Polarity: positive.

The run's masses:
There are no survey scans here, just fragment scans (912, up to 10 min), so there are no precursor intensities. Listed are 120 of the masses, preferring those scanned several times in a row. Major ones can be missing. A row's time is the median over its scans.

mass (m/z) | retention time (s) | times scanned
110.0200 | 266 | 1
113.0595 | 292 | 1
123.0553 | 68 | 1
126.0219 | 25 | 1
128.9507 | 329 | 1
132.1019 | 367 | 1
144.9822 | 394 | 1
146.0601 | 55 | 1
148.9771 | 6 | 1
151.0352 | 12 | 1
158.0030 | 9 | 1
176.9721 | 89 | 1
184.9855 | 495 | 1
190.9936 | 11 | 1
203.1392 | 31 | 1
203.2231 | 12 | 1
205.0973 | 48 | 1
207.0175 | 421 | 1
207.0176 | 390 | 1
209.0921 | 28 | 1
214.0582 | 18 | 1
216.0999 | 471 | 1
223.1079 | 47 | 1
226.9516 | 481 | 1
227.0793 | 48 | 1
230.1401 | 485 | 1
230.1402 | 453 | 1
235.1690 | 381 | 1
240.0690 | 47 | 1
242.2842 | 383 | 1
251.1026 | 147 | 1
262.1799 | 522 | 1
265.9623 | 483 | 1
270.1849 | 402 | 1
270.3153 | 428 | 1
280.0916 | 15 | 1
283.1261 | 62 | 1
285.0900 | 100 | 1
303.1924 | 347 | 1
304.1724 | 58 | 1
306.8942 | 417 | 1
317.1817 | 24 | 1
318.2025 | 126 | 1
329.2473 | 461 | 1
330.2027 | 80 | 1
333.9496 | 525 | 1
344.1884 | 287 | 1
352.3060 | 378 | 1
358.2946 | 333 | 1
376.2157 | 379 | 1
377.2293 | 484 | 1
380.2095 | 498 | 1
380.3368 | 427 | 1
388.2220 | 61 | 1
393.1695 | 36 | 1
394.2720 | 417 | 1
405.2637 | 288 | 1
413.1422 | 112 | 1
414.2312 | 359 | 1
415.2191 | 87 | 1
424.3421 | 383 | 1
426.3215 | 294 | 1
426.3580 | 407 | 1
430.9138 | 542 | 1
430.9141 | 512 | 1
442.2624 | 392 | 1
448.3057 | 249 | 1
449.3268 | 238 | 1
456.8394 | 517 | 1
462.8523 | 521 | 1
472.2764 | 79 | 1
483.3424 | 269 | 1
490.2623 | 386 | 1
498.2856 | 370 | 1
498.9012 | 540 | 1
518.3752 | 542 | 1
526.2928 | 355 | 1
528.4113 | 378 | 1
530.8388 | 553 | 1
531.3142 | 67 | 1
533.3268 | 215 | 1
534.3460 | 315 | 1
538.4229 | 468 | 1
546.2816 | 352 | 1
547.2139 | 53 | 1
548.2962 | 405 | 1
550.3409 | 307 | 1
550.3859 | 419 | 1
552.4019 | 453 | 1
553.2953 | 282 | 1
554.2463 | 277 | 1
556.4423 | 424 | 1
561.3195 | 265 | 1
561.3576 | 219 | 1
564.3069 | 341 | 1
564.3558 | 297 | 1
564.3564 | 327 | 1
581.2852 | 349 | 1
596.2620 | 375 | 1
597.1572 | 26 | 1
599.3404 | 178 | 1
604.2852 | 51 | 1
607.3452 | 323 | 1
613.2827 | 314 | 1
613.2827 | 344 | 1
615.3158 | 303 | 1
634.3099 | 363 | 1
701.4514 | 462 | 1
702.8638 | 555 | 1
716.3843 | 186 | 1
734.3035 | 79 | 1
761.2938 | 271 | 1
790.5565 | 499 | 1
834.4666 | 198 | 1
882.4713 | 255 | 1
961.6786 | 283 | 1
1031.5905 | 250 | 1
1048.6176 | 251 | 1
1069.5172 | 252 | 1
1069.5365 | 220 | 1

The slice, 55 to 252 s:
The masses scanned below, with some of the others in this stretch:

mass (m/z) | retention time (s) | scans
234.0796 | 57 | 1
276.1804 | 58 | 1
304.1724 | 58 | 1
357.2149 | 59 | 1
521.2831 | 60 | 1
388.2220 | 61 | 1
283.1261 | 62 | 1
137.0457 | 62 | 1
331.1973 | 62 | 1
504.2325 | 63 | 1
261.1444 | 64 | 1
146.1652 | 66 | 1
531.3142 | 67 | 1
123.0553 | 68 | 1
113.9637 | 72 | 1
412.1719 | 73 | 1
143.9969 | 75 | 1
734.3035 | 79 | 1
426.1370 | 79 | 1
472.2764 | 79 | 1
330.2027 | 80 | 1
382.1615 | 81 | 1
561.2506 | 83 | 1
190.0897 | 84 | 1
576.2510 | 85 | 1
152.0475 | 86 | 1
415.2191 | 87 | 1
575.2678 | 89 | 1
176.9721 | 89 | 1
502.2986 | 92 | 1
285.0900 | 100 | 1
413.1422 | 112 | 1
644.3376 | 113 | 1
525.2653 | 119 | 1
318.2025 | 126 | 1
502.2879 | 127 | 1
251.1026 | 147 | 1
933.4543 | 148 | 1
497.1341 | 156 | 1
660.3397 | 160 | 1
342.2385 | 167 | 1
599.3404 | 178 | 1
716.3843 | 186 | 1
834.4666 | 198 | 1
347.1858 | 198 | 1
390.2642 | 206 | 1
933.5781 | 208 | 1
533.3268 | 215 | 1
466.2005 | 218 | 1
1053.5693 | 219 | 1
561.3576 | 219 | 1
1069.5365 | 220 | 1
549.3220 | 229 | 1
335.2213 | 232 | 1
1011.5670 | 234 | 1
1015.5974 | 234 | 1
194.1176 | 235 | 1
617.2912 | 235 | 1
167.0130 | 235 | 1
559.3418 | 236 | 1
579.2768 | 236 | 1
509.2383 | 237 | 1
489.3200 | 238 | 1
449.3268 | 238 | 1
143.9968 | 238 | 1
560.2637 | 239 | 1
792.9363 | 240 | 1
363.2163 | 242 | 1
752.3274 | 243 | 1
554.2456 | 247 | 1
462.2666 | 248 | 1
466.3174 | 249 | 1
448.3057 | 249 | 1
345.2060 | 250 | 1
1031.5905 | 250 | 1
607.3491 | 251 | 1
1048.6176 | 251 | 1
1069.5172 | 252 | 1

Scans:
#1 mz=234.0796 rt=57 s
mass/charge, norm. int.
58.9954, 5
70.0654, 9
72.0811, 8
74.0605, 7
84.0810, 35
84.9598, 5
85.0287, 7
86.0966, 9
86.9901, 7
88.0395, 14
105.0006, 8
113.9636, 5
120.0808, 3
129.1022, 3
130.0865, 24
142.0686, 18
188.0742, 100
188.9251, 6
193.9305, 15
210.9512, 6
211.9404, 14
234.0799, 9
Likely formula C9H15NO4S ([M+H]+, ion C9H16NO4S+).
Annotated peaks: 58.9954 C2H3S+ (loss of C7H13NO4); 70.0654 C4H8N+ (loss of C5H8O4S); 72.0811 C4H10N+ (loss of C5H6O4S); 74.0605 C3H8NO+ (loss of C6H8O3S); 84.0810 C5H10N+ (loss of C4H6O4S); 85.0287 C4H5O2+ (loss of C5H11NO2S); 86.0966 C5H12N+ (loss of C4H4O4S); 86.9901 C3H3OS+ (loss of C6H13NO3); 88.0395 C3H6NO2+ (loss of C6H10O2S); 105.0006 C3H5O2S+ (loss of C6H11NO2); 113.9636 C3NO2S+; 130.0865 C6H12NO2+ (loss of C3H4O2S); 142.0686 C7H12NS+ (loss of C2H4O4); 188.0742 C8H14NO2S+ (loss of CH2O2); 234.0799 precursor
Ranked candidates for C9H15NO4S [M+H]+: CC(C)CC1(C(=O)O)NC(C(=O)O)CS1 (in silico), p=0.17; CCCCC1NC(C(=O)O)C(C(=O)O)S1 (in silico), p=0.03; other, p=0.80

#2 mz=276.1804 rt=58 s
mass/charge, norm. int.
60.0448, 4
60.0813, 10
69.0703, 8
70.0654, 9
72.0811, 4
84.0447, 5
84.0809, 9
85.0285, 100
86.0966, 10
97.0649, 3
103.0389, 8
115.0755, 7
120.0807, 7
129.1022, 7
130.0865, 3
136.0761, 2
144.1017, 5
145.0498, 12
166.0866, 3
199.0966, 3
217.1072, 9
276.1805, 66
[M+H]+ of CAR 6:0;O, C13H25NO5 (rule-based lipid annotation).
Annotated peaks: 60.0813 C3H10N+; 69.0703 C5H9+; 70.0654 C4H8N+; 72.0811 C4H10N+; 84.0447 C4H6NO+ (loss of C9H20O4); 84.0809 C5H10N+ (loss of C8H16O5); 85.0285 C4H5O2+ (loss of C9H21NO3); 86.0966 C5H12N+ (loss of C8H14O5); 103.0389 C4H7O3+ (loss of C9H19NO2); 115.0755 C6H11O2+ (loss of C7H15NO3); 120.0807 C8H10N+; 144.1017 C7H14NO2+ (loss of C6H12O3); 145.0498 C6H9O4+ (loss of C7H17NO); 217.1072 C10H17O5+ (loss of C3H9N); 276.1805 precursor

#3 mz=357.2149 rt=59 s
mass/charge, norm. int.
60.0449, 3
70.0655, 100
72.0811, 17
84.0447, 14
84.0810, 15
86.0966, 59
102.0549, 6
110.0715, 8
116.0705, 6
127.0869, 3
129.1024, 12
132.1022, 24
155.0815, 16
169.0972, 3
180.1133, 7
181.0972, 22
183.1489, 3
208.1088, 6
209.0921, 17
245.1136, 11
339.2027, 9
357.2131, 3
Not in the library, but it fragments like PyroGlu-Pro-Lys (NCCCCC(NC(=O)C1CCCN1C(=O)C1CCC(=O)N1)C(=O)O) offset by +2.0157 = +H2. Ion C16H29N4O5+, neutral C16H28N4O5. The scaffold is a hypothesis.
Annotated peaks: 70.0655 C4H8N+; 72.0811 C4H10N+; 84.0447 C4H6NO+; 84.0810 C5H10N+; 86.0966 C5H12N+; 129.1024 C6H13N2O+; 132.1022 C6H14NO2+; 181.0972 C9H13N2O2+ (loss of C7H16N2O3); 209.0921 C10H13N2O3+ (loss of C6H16N2O2); 339.2027 C16H27N4O4+ (loss of H2O); 357.2131 precursor

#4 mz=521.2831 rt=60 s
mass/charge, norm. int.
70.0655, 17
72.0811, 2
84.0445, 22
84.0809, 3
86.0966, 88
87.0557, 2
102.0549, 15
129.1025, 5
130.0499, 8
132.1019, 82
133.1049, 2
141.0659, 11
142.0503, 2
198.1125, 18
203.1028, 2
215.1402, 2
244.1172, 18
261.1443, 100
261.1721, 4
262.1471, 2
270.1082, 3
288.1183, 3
Ion formula C22H41N4O10+; adduct and structure open.
Annotated peaks: 70.0655 C4H8N+; 84.0445 C4H6NO+; 86.0966 C5H12N+; 102.0549 C4H8NO2+; 129.1025 C6H13N2O+; 130.0499 C5H8NO3+; 132.1019 C6H14NO2+; 141.0659 C6H9N2O2+; 198.1125 C10H16NO3+; 244.1172 C11H18NO5+; 261.1443 C11H21N2O5+

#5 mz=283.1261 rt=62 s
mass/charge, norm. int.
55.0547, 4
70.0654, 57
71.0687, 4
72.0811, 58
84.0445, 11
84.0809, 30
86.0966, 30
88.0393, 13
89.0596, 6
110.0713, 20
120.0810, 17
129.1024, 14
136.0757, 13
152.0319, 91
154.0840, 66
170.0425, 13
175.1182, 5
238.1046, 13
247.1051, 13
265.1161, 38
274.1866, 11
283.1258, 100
Likely formula C11H20N2O5 ([M+Na]+, ion C11H20N2NaO5+).
Annotated peaks: 55.0547 C4H7+; 70.0654 C4H8N+; 72.0811 C4H10N+; 84.0445 C4H6NO+ (loss of C7H14NNaO4); 84.0809 C5H10N+ (loss of C6H10NNaO5); 86.0966 C5H12N+ (loss of C6H8NNaO5); 88.0393 C3H6NO2+ (loss of C8H14NNaO3); 89.0596 C4H9O2+ (loss of C7H11N2NaO3); 120.0810 C8H10N+; 129.1024 C6H13N2O+ (loss of C5H7NaO4); 136.0757 C8H10NO+; 152.0319 C5H7NNaO3+ (loss of C6H13NO2); 154.0840 C6H13NNaO2+ (loss of C5H7NO3); 170.0425 C5H9NNaO4+ (loss of C6H11NO); 238.1046 C10H17NNaO4+ (loss of CH3NO); 265.1161 C11H18N2NaO4+ (loss of H2O); 283.1258 precursor
Ranked candidates for C11H20N2O5 [M+Na]+: gamma-Glutamylleucine, CC(C)CC(NC(=O)CCC(N)C(=O)O)C(=O)O, p=0.15; gamma-Glu-Ile, CCC(C)C(NC(=O)CCC(N)C(=O)O)C(=O)O, p=0.06; other, p=0.79

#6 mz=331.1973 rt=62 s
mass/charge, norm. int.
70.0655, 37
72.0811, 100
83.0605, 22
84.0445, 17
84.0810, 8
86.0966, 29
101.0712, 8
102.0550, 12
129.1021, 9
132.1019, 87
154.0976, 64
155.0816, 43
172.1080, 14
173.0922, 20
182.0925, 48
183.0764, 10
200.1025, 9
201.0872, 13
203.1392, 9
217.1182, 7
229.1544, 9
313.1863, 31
Likely formula C14H26N4O5 ([M+H]+, ion C14H27N4O5+).
Annotated peaks: 70.0655 C4H8N+; 72.0811 C4H10N+; 83.0605 C4H7N2+; 84.0445 C4H6NO+; 84.0810 C5H10N+; 86.0966 C5H12N+; 101.0712 C4H9N2O+; 102.0550 C4H8NO2+; 129.1021 C6H13N2O+; 132.1019 C6H14NO2+ (loss of C8H13N3O3); 154.0976 C7H12N3O+ (loss of C7H15NO4); 155.0816 C7H11N2O2+ (loss of C7H16N2O3); 172.1080 C7H14N3O2+ (loss of C7H13NO3); 173.0922 C7H13N2O3+ (loss of C7H14N2O2); 182.0925 C8H12N3O2+ (loss of C6H15NO3); 183.0764 C8H11N2O3+ (loss of C6H16N2O2); 200.1025 C8H14N3O3+ (loss of C6H13NO2); 201.0872 C8H13N2O4+ (loss of C6H14N2O); 203.1392 C9H19N2O3+ (loss of C5H8N2O2); 217.1182 C9H17N2O4+ (loss of C5H10N2O); 229.1544 C11H21N2O3+ (loss of C3H6N2O2); 313.1863 C14H25N4O4+ (loss of H2O)

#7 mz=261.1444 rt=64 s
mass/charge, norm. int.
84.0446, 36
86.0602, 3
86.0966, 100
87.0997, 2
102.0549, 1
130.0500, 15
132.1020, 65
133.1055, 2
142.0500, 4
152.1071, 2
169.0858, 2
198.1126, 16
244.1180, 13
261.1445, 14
Comes out with scan 5, and the two masses fit one molecule, C11H20N2O5, as [M+Na]+ there and [M+H]+ here. Level 2: gamma-Glutamylleucine | C11H20N2O5 | [M+H]+ | CC(C)CC(N=C(O)CCC(N)C(=O)O)C(=O)O A positional isomer or stereoisomer could give the same spectrum.
Annotated peaks: 84.0446 C4H6NO+ (loss of C7H15NO4); 86.0602 C4H8NO+ (loss of C7H13NO4); 86.0966 C5H12N+ (loss of C6H9NO5); 102.0549 C4H8NO2+ (loss of C7H13NO3); 130.0500 C5H8NO3+ (loss of C6H13NO2); 132.1020 C6H14NO2+ (loss of C5H7NO3); 142.0500 C6H8NO3+ (loss of C5H13NO2); 152.1071 C9H14NO+ (loss of C2H7NO4); 169.0858 C9H13O3+ (loss of C2H8N2O2); 198.1126 C10H16NO3+ (loss of CH5NO2); 244.1180 C11H18NO5+ (loss of NH3); 261.1445 precursor

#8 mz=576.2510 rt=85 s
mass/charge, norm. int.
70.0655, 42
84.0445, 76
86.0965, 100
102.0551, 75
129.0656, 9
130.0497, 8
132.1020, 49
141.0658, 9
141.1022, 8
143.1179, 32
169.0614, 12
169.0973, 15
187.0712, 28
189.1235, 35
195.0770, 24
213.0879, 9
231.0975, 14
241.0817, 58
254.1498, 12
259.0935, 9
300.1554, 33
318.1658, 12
Tentative composition C23H38N5O12+.
Annotated peaks: 70.0655 C4H8N+; 84.0445 C4H6NO+; 86.0965 C5H12N+; 102.0551 C4H8NO2+; 129.0656 C5H9N2O2+; 130.0497 C5H8NO3+; 132.1020 C6H14NO2+; 141.0658 C6H9N2O2+; 141.1022 C7H13N2O+; 143.1179 C7H15N2O+; 169.0614 C7H9N2O3+; 169.0973 C8H13N2O2+; 187.0712 C7H11N2O4+; 189.1235 C8H17N2O3+; 195.0770 C9H11N2O3+; 213.0879 C9H13N2O4+; 231.0975 C9H15N2O5+; 241.0817 C10H13N2O5+; 254.1498 C12H20N3O3+; 259.0935 C10H15N2O6+; 300.1554 C13H22N3O5+; 318.1658 C13H24N3O6+
Ranked candidates for C23H37N5O12 [M+H]+: CCC(C)C(NC(=O)CNC(=O)C(N)CCC(=O)O)C(=O)NC(CCC(=O)O)C(=O)NC(CCC(=O)O)C(=O)O, p=0.12; CCC(C)C(NC(=O)C(CCC(=O)O)NC(=O)C(CCC(=O)O)NC(=O)C(CCC(=O)O)NC(=O)CN)C(=O)O, p=0.06; CCC(C)C(NC(=O)CNC(=O)C(CCC(=O)O)NC(=O)C(CCC(=O)O)NC(=O)CCC(N)C(=O)O)C(=O)O (in silico), p=0.05; other, p=0.77

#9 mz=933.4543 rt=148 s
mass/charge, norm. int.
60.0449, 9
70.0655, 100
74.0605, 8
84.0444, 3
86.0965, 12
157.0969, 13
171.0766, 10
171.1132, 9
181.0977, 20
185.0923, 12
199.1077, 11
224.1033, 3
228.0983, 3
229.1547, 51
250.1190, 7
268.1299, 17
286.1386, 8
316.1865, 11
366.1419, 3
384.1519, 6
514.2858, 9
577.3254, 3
Low-mass fragments fit 171.1132 C8H15N2O2+, 171.0766 C7H11N2O3+, 86.0965 C5H12N+, 74.0605 C3H8NO+, 70.0655 C4H8N+, 60.0449 C2H6NO+. Commonly read as 70.0655 (proline immonium), though other structures fit.

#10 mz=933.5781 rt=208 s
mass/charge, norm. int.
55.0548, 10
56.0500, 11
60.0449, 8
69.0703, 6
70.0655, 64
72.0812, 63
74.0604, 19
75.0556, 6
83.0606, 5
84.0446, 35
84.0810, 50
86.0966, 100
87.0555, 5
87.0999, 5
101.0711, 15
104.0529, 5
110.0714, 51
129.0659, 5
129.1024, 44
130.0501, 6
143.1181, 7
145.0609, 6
Low-mass fragments fit 145.0609 C5H9N2O3+, 143.1181 C7H15N2O+, 130.0501 C5H8NO3+, 129.1024 C6H13N2O+, 110.0714 C5H8N3+, 101.0711 C4H9N2O+, 87.0555 C3H7N2O+, 86.0966 C5H12N+, 84.0810 C5H10N+, 84.0446 C4H6NO+, 83.0606 C4H7N2+, 75.0556 C2H7N2O+, 74.0604 C3H8NO+, 72.0812 C4H10N+, 70.0655 C4H8N+, 69.0703 C5H9+, 60.0449 C2H6NO+, 56.0500 C3H6N+, 55.0548 C4H7+. Commonly read as 110.0714 (histidine immonium), 86.0966 (leucine or isoleucine immonium), 84.0810 (lysine or pipecolate immonium), though other structures fit.

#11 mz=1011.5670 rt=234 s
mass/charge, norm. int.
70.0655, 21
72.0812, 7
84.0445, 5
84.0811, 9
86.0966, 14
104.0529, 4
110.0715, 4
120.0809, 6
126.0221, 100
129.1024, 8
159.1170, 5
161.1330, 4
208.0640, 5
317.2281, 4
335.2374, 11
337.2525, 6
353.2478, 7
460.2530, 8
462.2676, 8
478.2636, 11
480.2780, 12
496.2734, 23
Low-mass fragments fit 129.1024 C6H13N2O+, 120.0809 C8H10N+, 86.0966 C5H12N+, 84.0811 C5H10N+, 72.0812 C4H10N+, 70.0655 C4H8N+. Commonly read as 70.0655 (proline immonium), though other structures fit.

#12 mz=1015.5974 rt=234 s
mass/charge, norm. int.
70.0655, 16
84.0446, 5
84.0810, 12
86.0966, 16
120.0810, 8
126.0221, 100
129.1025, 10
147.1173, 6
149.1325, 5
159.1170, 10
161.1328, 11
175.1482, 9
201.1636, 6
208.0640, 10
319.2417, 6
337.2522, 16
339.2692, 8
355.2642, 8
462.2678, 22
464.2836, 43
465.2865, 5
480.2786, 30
Low-mass fragments fit 161.1328 C12H17+, 159.1170 C12H15+, 149.1325 C11H17+, 147.1173 C11H15+, 129.1025 C6H13N2O+, 120.0810 C8H10N+, 86.0966 C5H12N+, 84.0810 C5H10N+, 84.0446 C4H6NO+, 70.0655 C4H8N+. Commonly read as 86.0966 (leucine or isoleucine immonium), 70.0655 (proline immonium), though other structures fit.

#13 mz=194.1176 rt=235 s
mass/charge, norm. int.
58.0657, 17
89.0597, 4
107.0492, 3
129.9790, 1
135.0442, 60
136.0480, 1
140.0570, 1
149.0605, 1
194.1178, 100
[M]+ of C11H16NO2; best candidate, uncertain: (4-carboxyphenyl)methyl-trimethylazanium, C[N+](C)(C)Cc1ccc(C(=O)O)cc1.
Annotated peaks: 58.0657 C3H8N+ (loss of C8H8O2); 107.0492 C7H7O+ (loss of C4H9NO); 135.0442 C8H7O2+ (loss of C3H9N); 194.1178 precursor
Ranked candidates for C11H16NO2 [M]+: (4-carboxyphenyl)methyl-trimethylazanium, C[N+](C)(C)Cc1ccc(C(=O)O)cc1, p=0.58; (3-carboxyphenyl)methyl-trimethylazanium, C[N+](C)(C)Cc1cccc(C(=O)O)c1, p=0.06; other, p=0.36

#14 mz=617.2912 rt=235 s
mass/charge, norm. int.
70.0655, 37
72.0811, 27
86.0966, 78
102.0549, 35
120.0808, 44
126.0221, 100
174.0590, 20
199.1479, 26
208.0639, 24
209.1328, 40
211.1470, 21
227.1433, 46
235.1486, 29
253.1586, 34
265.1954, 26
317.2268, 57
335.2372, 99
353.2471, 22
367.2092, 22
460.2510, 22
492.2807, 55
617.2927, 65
Low-mass fragments fit 120.0808 C8H10N+, 102.0549 C4H8NO2+, 86.0966 C5H12N+, 72.0811 C4H10N+, 70.0655 C4H8N+. Commonly read as 120.0808 (phenylalanine immonium), 86.0966 (leucine or isoleucine immonium), 70.0655 (proline immonium), though other structures fit.

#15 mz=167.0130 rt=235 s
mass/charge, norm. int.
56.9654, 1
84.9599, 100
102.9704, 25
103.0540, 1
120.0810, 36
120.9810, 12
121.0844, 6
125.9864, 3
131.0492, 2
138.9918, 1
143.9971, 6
Likely calcium adduct ion: CaC5H7N2O2+.

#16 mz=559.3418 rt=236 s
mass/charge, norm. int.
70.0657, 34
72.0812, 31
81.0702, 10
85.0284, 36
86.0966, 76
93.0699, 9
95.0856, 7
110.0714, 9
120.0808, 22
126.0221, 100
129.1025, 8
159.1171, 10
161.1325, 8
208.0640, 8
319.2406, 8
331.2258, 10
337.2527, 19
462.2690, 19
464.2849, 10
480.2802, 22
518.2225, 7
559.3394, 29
Likely formula C28H50N2O7S ([M+H]+, ion C28H51N2O7S+). A better scan would help confirm this.
Annotated peaks: 70.0657 C4H8N+; 72.0812 C4H10N+; 81.0702 C6H9+; 85.0284 C4H5O2+; 86.0966 C5H12N+; 93.0699 C7H9+; 95.0856 C7H11+; 120.0808 C8H10N+; 126.0221 C2H8NO3S+; 129.1025 C6H13N2O+; 159.1171 C12H15+; 161.1325 C12H17+; 208.0640 C7H14NO4S+; 319.2406 C16H35N2O2S+; 331.2258 C21H31O3+; 337.2527 C16H37N2O3S+; 462.2690 C26H40NO4S+; 464.2849 C26H42NO4S+; 480.2802 C26H42NO5S+; 559.3394 precursor
Ranked candidates for C28H50N2O7S [M+H]+: CC(CCC(=O)NCCCCN)C1CCC2C3C(O)CC4CC(OS(=O)(=O)O)CCC4(C)C3CC(O)C12C (in silico), p=0.12; CC(CCC(=O)NCCCCN)C1CCC2C3C(O)CC4CC(O)CCC4(C)C3CC(OS(=O)(=O)O)C12C (in silico), p=0.03; other, p=0.85

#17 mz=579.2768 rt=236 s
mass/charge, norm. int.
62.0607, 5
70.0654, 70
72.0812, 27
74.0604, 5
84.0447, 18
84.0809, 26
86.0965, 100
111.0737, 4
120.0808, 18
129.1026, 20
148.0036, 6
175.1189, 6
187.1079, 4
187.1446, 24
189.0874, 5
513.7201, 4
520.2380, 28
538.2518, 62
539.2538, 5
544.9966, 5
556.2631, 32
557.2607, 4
Formula candidates: C25H43N2O13+ 0.16. Low-mass fragments fit 129.1026 C6H13N2O+, 120.0808 C8H10N+, 86.0965 C5H12N+, 84.0809 C5H10N+, 84.0447 C4H6NO+, 74.0604 C3H8NO+, 72.0812 C4H10N+, 70.0654 C4H8N+, 62.0607 C2H8NO+. Commonly read as 120.0808 (phenylalanine immonium), 86.0965 (leucine or isoleucine immonium), 84.0809 (lysine or pipecolate immonium), though other structures fit.

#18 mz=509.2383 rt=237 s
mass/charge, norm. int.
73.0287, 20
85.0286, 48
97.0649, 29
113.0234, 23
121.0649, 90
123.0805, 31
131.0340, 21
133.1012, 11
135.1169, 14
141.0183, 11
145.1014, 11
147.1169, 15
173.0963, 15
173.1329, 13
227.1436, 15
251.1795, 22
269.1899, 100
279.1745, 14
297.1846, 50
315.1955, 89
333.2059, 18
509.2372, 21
Likely formula C26H36O10 ([M+H]+, ion C26H37O10+).
Annotated peaks: 73.0287 C3H5O2+; 85.0286 C4H5O2+; 97.0649 C6H9O+; 113.0234 C5H5O3+; 121.0649 C8H9O+; 123.0805 C8H11O+; 131.0340 C5H7O4+; 133.1012 C10H13+; 135.1169 C10H15+; 141.0183 C6H5O4+; 145.1014 C11H13+; 147.1169 C11H15+; 173.0963 C12H13O+; 173.1329 C13H17+; 227.1436 C16H19O+; 251.1795 C19H23+; 269.1899 C19H25O+; 279.1745 C20H23O+; 297.1846 C20H25O2+; 315.1955 C20H27O3+ (loss of C6H10O7); 333.2059 C20H29O4+ (loss of C6H8O6); 509.2372 precursor

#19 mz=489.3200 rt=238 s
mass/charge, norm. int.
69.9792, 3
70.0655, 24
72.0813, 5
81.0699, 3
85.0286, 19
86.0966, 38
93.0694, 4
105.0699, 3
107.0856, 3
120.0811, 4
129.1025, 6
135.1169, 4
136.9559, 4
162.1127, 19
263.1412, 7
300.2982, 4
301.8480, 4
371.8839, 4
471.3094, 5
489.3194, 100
Mass differences fit H2O to 471.3094. Low-mass fragments fit 162.1127 C7H16NO3+, 135.1169 C10H15+, 129.1025 C6H13N2O+, 120.0811 C8H10N+, 107.0856 C8H11+, 105.0699 C8H9+, 93.0694 C7H9+, 86.0966 C5H12N+, 85.0286 C4H5O2+, 81.0699 C6H9+, 72.0813 C4H10N+, 70.0655 C4H8N+. Commonly read as 86.0966 (leucine or isoleucine immonium), 70.0655 (proline immonium), though other structures fit.

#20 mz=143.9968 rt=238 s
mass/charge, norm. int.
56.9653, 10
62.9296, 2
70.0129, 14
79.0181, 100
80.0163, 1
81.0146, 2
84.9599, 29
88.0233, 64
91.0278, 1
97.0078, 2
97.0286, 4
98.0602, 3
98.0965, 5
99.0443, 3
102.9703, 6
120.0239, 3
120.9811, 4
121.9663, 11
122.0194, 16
Likely inorganic or metal-containing ion. A better scan would help confirm this.

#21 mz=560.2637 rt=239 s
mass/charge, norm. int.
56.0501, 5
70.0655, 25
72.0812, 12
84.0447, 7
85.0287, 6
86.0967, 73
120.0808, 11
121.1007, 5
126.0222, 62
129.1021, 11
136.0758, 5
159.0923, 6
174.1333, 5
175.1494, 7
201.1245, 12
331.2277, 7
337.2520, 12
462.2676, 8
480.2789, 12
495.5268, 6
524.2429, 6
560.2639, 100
Low-mass fragments fit 159.0923 C10H11N2+, 136.0758 C8H10NO+, 129.1021 C6H13N2O+, 121.1007 C9H13+, 120.0808 C8H10N+, 86.0967 C5H12N+, 85.0287 C4H5O2+, 84.0447 C4H6NO+, 72.0812 C4H10N+, 70.0655 C4H8N+, 56.0501 C3H6N+. Commonly read as 120.0808 (phenylalanine immonium), 86.0967 (leucine or isoleucine immonium), 70.0655 (proline immonium), though other structures fit.

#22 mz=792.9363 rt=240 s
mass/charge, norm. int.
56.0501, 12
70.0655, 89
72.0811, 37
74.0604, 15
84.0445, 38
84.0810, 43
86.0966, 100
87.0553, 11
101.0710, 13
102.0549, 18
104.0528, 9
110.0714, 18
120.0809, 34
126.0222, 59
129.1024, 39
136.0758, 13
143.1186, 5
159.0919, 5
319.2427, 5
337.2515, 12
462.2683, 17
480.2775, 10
Low-mass fragments fit 143.1186 C7H15N2O+, 136.0758 C8H10NO+, 129.1024 C6H13N2O+, 120.0809 C8H10N+, 110.0714 C5H8N3+, 102.0549 C4H8NO2+, 101.0710 C4H9N2O+, 87.0553 C3H7N2O+, 86.0966 C5H12N+, 84.0810 C5H10N+, 84.0445 C4H6NO+, 74.0604 C3H8NO+, 72.0811 C4H10N+, 70.0655 C4H8N+, 56.0501 C3H6N+. Commonly read as 120.0809 (phenylalanine immonium), 110.0714 (histidine immonium), 86.0966 (leucine or isoleucine immonium), though other structures fit.

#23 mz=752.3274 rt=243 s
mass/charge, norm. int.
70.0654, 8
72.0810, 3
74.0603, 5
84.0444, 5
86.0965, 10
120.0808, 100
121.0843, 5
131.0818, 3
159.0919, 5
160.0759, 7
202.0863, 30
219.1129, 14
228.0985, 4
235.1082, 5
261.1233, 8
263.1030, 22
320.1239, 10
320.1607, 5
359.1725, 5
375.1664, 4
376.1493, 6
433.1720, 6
Likely formula C36H45N7O11 ([M+H]+, ion C36H46N7O11+).
Annotated peaks: 70.0654 C4H8N+; 74.0603 C3H8NO+; 84.0444 C4H6NO+; 86.0965 C5H12N+; 120.0808 C8H10N+; 159.0919 C10H11N2+; 160.0759 C10H10NO+; 202.0863 C12H12NO2+; 219.1129 C12H15N2O2+; 235.1082 C12H15N2O3+; 261.1233 C14H17N2O3+; 263.1030 C13H15N2O4+; 320.1239 C15H18N3O5+; 359.1725 C18H23N4O4+

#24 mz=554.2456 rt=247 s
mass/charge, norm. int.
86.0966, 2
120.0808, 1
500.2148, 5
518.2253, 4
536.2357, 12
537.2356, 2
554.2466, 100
Formula candidates: C23H40NO14+ 0.72; C34H37NO4P+ 0.08. If right, neutral C23H39NO14, [M+H]+. Under C23H40NO14+: assigned ions: 536.2357 C23H38NO13+, 518.2253 C23H36NO12+, 500.2148 C23H34NO11+, 120.0808 C8H10N+, 86.0966 C5H12N+. Mass differences fit H2O to 536.2357, 2 H2O to 518.2253, 3 H2O to 500.2148.

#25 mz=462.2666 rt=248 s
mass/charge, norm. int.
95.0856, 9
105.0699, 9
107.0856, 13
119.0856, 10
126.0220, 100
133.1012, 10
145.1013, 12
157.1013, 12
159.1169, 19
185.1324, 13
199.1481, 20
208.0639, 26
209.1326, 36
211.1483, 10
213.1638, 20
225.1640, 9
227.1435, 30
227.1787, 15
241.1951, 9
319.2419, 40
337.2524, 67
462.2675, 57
Tentative composition C26H40NO4S+. May be an in-source fragment.
Annotated peaks: 95.0856 C7H11+; 105.0699 C8H9+; 107.0856 C8H11+; 119.0856 C9H11+; 126.0220 C2H8NO3S+; 133.1012 C10H13+; 145.1013 C11H13+; 157.1013 C12H13+; 159.1169 C12H15+; 185.1324 C14H17+; 199.1481 C15H19+; 208.0639 C7H14NO4S+; 209.1326 C16H17+; 211.1483 C16H19+; 213.1638 C16H21+; 225.1640 C17H21+; 227.1435 C16H19O+; 227.1787 C17H23+; 241.1951 C18H25+; 319.2419 C24H31+; 337.2524 C24H33O+ (loss of C2H7NO3S); 462.2675 precursor

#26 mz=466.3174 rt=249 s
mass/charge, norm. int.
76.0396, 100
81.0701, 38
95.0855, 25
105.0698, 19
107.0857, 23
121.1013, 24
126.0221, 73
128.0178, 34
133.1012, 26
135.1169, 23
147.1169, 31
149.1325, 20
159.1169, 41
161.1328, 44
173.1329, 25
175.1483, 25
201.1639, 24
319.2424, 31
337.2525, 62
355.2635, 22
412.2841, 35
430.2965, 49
[M+H]+ of C26H43NO6; best candidate, uncertain: glycohyocholic acid, CC(CCC(=O)NCC(=O)O)C1CCC2C3C(O)C(O)C4CC(O)CCC4(C)C3CCC12C. A better scan would help confirm this.
Annotated peaks: 76.0396 C2H6NO2+; 81.0701 C6H9+; 95.0855 C7H11+; 105.0698 C8H9+; 107.0857 C8H11+; 121.1013 C9H13+; 133.1012 C10H13+; 135.1169 C10H15+; 147.1169 C11H15+; 149.1325 C11H17+; 159.1169 C12H15+; 161.1328 C12H17+; 173.1329 C13H17+; 175.1483 C13H19+; 201.1639 C15H21+; 319.2424 C24H31+; 337.2525 C24H33O+; 355.2635 C24H35O2+; 412.2841 C26H38NO3+ (loss of 3 H2O); 430.2965 C26H40NO4+ (loss of 2 H2O)
Ranked candidates for C26H43NO6 [M+H]+: glycohyocholic acid, CC(CCC(=O)NCC(=O)O)C1CCC2C3C(O)C(O)C4CC(O)CCC4(C)C3CCC12C, p=0.50; other, p=0.50

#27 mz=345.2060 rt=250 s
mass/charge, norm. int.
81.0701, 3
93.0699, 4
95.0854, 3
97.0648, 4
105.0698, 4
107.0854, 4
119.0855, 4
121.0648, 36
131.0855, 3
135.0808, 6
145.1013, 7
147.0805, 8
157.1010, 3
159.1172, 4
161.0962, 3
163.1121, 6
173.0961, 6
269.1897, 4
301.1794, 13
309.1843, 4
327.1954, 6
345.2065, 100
Tentatively 21-hydroxypregn-4-ene-3,11,20-trione, CC12CCC(=O)C=C1CCC1C2C(=O)CC2(C)C(C(=O)CO)CCC12 or a related isomer (C21H28O4, [M+H]+).
Annotated peaks: 81.0701 C6H9+; 93.0699 C7H9+; 95.0854 C7H11+; 97.0648 C6H9O+; 105.0698 C8H9+; 107.0854 C8H11+; 119.0855 C9H11+; 121.0648 C8H9O+; 131.0855 C10H11+; 135.0808 C9H11O+; 145.1013 C11H13+; 147.0805 C10H11O+ (loss of C11H18O3); 157.1010 C12H13+ (loss of C9H16O4); 159.1172 C12H15+ (loss of C9H14O4); 161.0962 C11H13O+ (loss of C10H16O3); 163.1121 C11H15O+ (loss of C10H14O3); 173.0961 C12H13O+ (loss of C9H16O3); 269.1897 C19H25O+ (loss of C2H4O3); 301.1794 C19H25O3+ (loss of C2H4O); 309.1843 C21H25O2+ (loss of 2 H2O); 327.1954 C21H27O3+ (loss of H2O); 345.2065 precursor
Ranked candidates for C21H28O4 [M+H]+: 21-hydroxypregn-4-ene-3,11,20-trione, CC12CCC(=O)C=C1CCC1C2C(=O)CC2(C)C(C(=O)CO)CCC12, p=0.38; CC12C(=CC(=O)CC1O)CCC1C2=CCC2(C)C(C(=O)CO)CCC12, p=0.11; Anecortave, CC12CCC(=O)C=C1CCC1C2=CCC2(C)C1CCC2(O)C(=O)CO, p=0.10; CC12CC3OC34C(CCC3=CC(=O)CCC34C)C1CCC2C(=O)CO, p=0.10; 18-Deoxyaldosterone, CC12CCC(=O)C=C1CCC1C2C2CC3(CO2)C(C(=O)CO)CCC13, p=0.09; other, p=0.22

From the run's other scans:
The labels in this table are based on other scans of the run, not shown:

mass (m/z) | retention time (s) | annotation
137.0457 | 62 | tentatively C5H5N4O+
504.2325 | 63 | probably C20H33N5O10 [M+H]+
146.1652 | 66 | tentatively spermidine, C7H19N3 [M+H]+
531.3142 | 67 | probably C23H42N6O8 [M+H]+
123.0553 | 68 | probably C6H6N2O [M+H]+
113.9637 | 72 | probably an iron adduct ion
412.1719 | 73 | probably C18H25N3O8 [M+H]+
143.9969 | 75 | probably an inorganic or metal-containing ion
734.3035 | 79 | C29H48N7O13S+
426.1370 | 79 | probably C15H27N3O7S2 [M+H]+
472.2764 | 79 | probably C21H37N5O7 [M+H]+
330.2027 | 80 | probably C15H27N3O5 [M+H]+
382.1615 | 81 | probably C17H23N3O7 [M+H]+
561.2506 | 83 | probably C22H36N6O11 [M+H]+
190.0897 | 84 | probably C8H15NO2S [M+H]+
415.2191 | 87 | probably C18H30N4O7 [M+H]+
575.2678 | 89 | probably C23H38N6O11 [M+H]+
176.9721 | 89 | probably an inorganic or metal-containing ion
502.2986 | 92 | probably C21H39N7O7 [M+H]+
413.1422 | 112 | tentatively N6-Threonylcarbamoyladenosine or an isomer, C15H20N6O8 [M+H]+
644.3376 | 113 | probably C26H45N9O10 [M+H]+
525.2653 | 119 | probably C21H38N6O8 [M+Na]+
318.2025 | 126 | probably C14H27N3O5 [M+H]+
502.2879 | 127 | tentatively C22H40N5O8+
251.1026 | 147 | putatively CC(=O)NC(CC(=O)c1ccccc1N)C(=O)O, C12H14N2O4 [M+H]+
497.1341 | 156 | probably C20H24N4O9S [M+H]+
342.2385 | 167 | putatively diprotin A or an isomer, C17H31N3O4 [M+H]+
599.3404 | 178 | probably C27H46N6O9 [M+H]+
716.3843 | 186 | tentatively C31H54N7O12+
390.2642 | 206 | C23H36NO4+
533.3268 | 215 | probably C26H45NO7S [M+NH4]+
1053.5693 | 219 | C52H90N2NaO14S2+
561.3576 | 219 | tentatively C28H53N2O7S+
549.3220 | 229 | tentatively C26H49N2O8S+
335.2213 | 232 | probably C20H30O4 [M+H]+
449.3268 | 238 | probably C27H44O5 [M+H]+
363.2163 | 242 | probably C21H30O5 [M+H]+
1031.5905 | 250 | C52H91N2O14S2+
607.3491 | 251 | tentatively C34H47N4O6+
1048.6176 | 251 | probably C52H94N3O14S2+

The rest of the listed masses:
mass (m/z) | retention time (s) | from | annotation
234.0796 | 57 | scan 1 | probably C9H15NO4S [M+H]+
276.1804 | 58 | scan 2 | CAR 6:0;O, C13H25NO5 [M+H]+
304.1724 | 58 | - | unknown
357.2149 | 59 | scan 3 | C16H29N4O5+
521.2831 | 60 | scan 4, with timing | probably [2M+H]+ of the molecule that gives 261.1444 (putatively gamma-Glutamylleucine or an isomer)
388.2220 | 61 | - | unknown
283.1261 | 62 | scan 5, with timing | probably [M+Na]+ of the molecule that gives 261.1444 (putatively gamma-Glutamylleucine or an isomer)
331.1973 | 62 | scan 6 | probably C14H26N4O5 [M+H]+
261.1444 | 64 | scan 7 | putatively gamma-Glutamylleucine or an isomer, C11H20N2O5 [M+H]+
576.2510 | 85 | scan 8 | tentatively C23H38N5O12+
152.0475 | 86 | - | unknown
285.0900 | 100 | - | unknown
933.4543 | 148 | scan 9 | unknown
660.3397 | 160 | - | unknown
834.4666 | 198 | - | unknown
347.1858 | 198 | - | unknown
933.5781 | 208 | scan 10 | unknown
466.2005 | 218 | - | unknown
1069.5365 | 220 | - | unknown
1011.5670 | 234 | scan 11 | unknown
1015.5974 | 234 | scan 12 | unknown
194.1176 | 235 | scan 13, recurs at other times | tentatively (4-carboxyphenyl)methyl-trimethylazanium, C11H16NO2 [M]+, usually a lab contaminant (perhaps background, or a peak's tail)
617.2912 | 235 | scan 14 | unknown
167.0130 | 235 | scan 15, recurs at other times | probably a calcium adduct ion (perhaps background, or a peak's tail)
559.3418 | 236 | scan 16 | probably C28H50N2O7S [M+H]+
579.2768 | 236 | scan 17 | unknown
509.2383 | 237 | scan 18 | probably C26H36O10 [M+H]+
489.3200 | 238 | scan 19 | unknown
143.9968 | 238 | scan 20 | probably an inorganic or metal-containing ion
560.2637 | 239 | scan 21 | unknown
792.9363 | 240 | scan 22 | unknown
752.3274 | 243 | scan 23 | probably C36H45N7O11 [M+H]+
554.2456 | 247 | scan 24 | unknown
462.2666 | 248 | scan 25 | tentatively C26H40NO4S+
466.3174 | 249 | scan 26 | tentatively glycohyocholic acid, C26H43NO6 [M+H]+
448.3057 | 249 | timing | probably [M+H-H2O]+ of the molecule that gives 466.3174 (tentatively glycohyocholic acid)
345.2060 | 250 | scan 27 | tentatively 21-hydroxypregn-4-ene-3,11,20-trione or an isomer, C21H28O4 [M+H]+
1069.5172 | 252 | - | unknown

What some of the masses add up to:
- At 64 s, 3 masses probably come from one molecule, putatively gamma-Glutamylleucine or an isomer (C11H20N2O5): 261.1444 [M+H]+, 283.1261 [M+Na]+ and 521.2831 [2M+H]+.
- At 249 s, 2 masses probably come from one molecule, tentatively glycohyocholic acid (C26H43NO6): 466.3174 [M+H]+ and 448.3057 [M+H-H2O]+.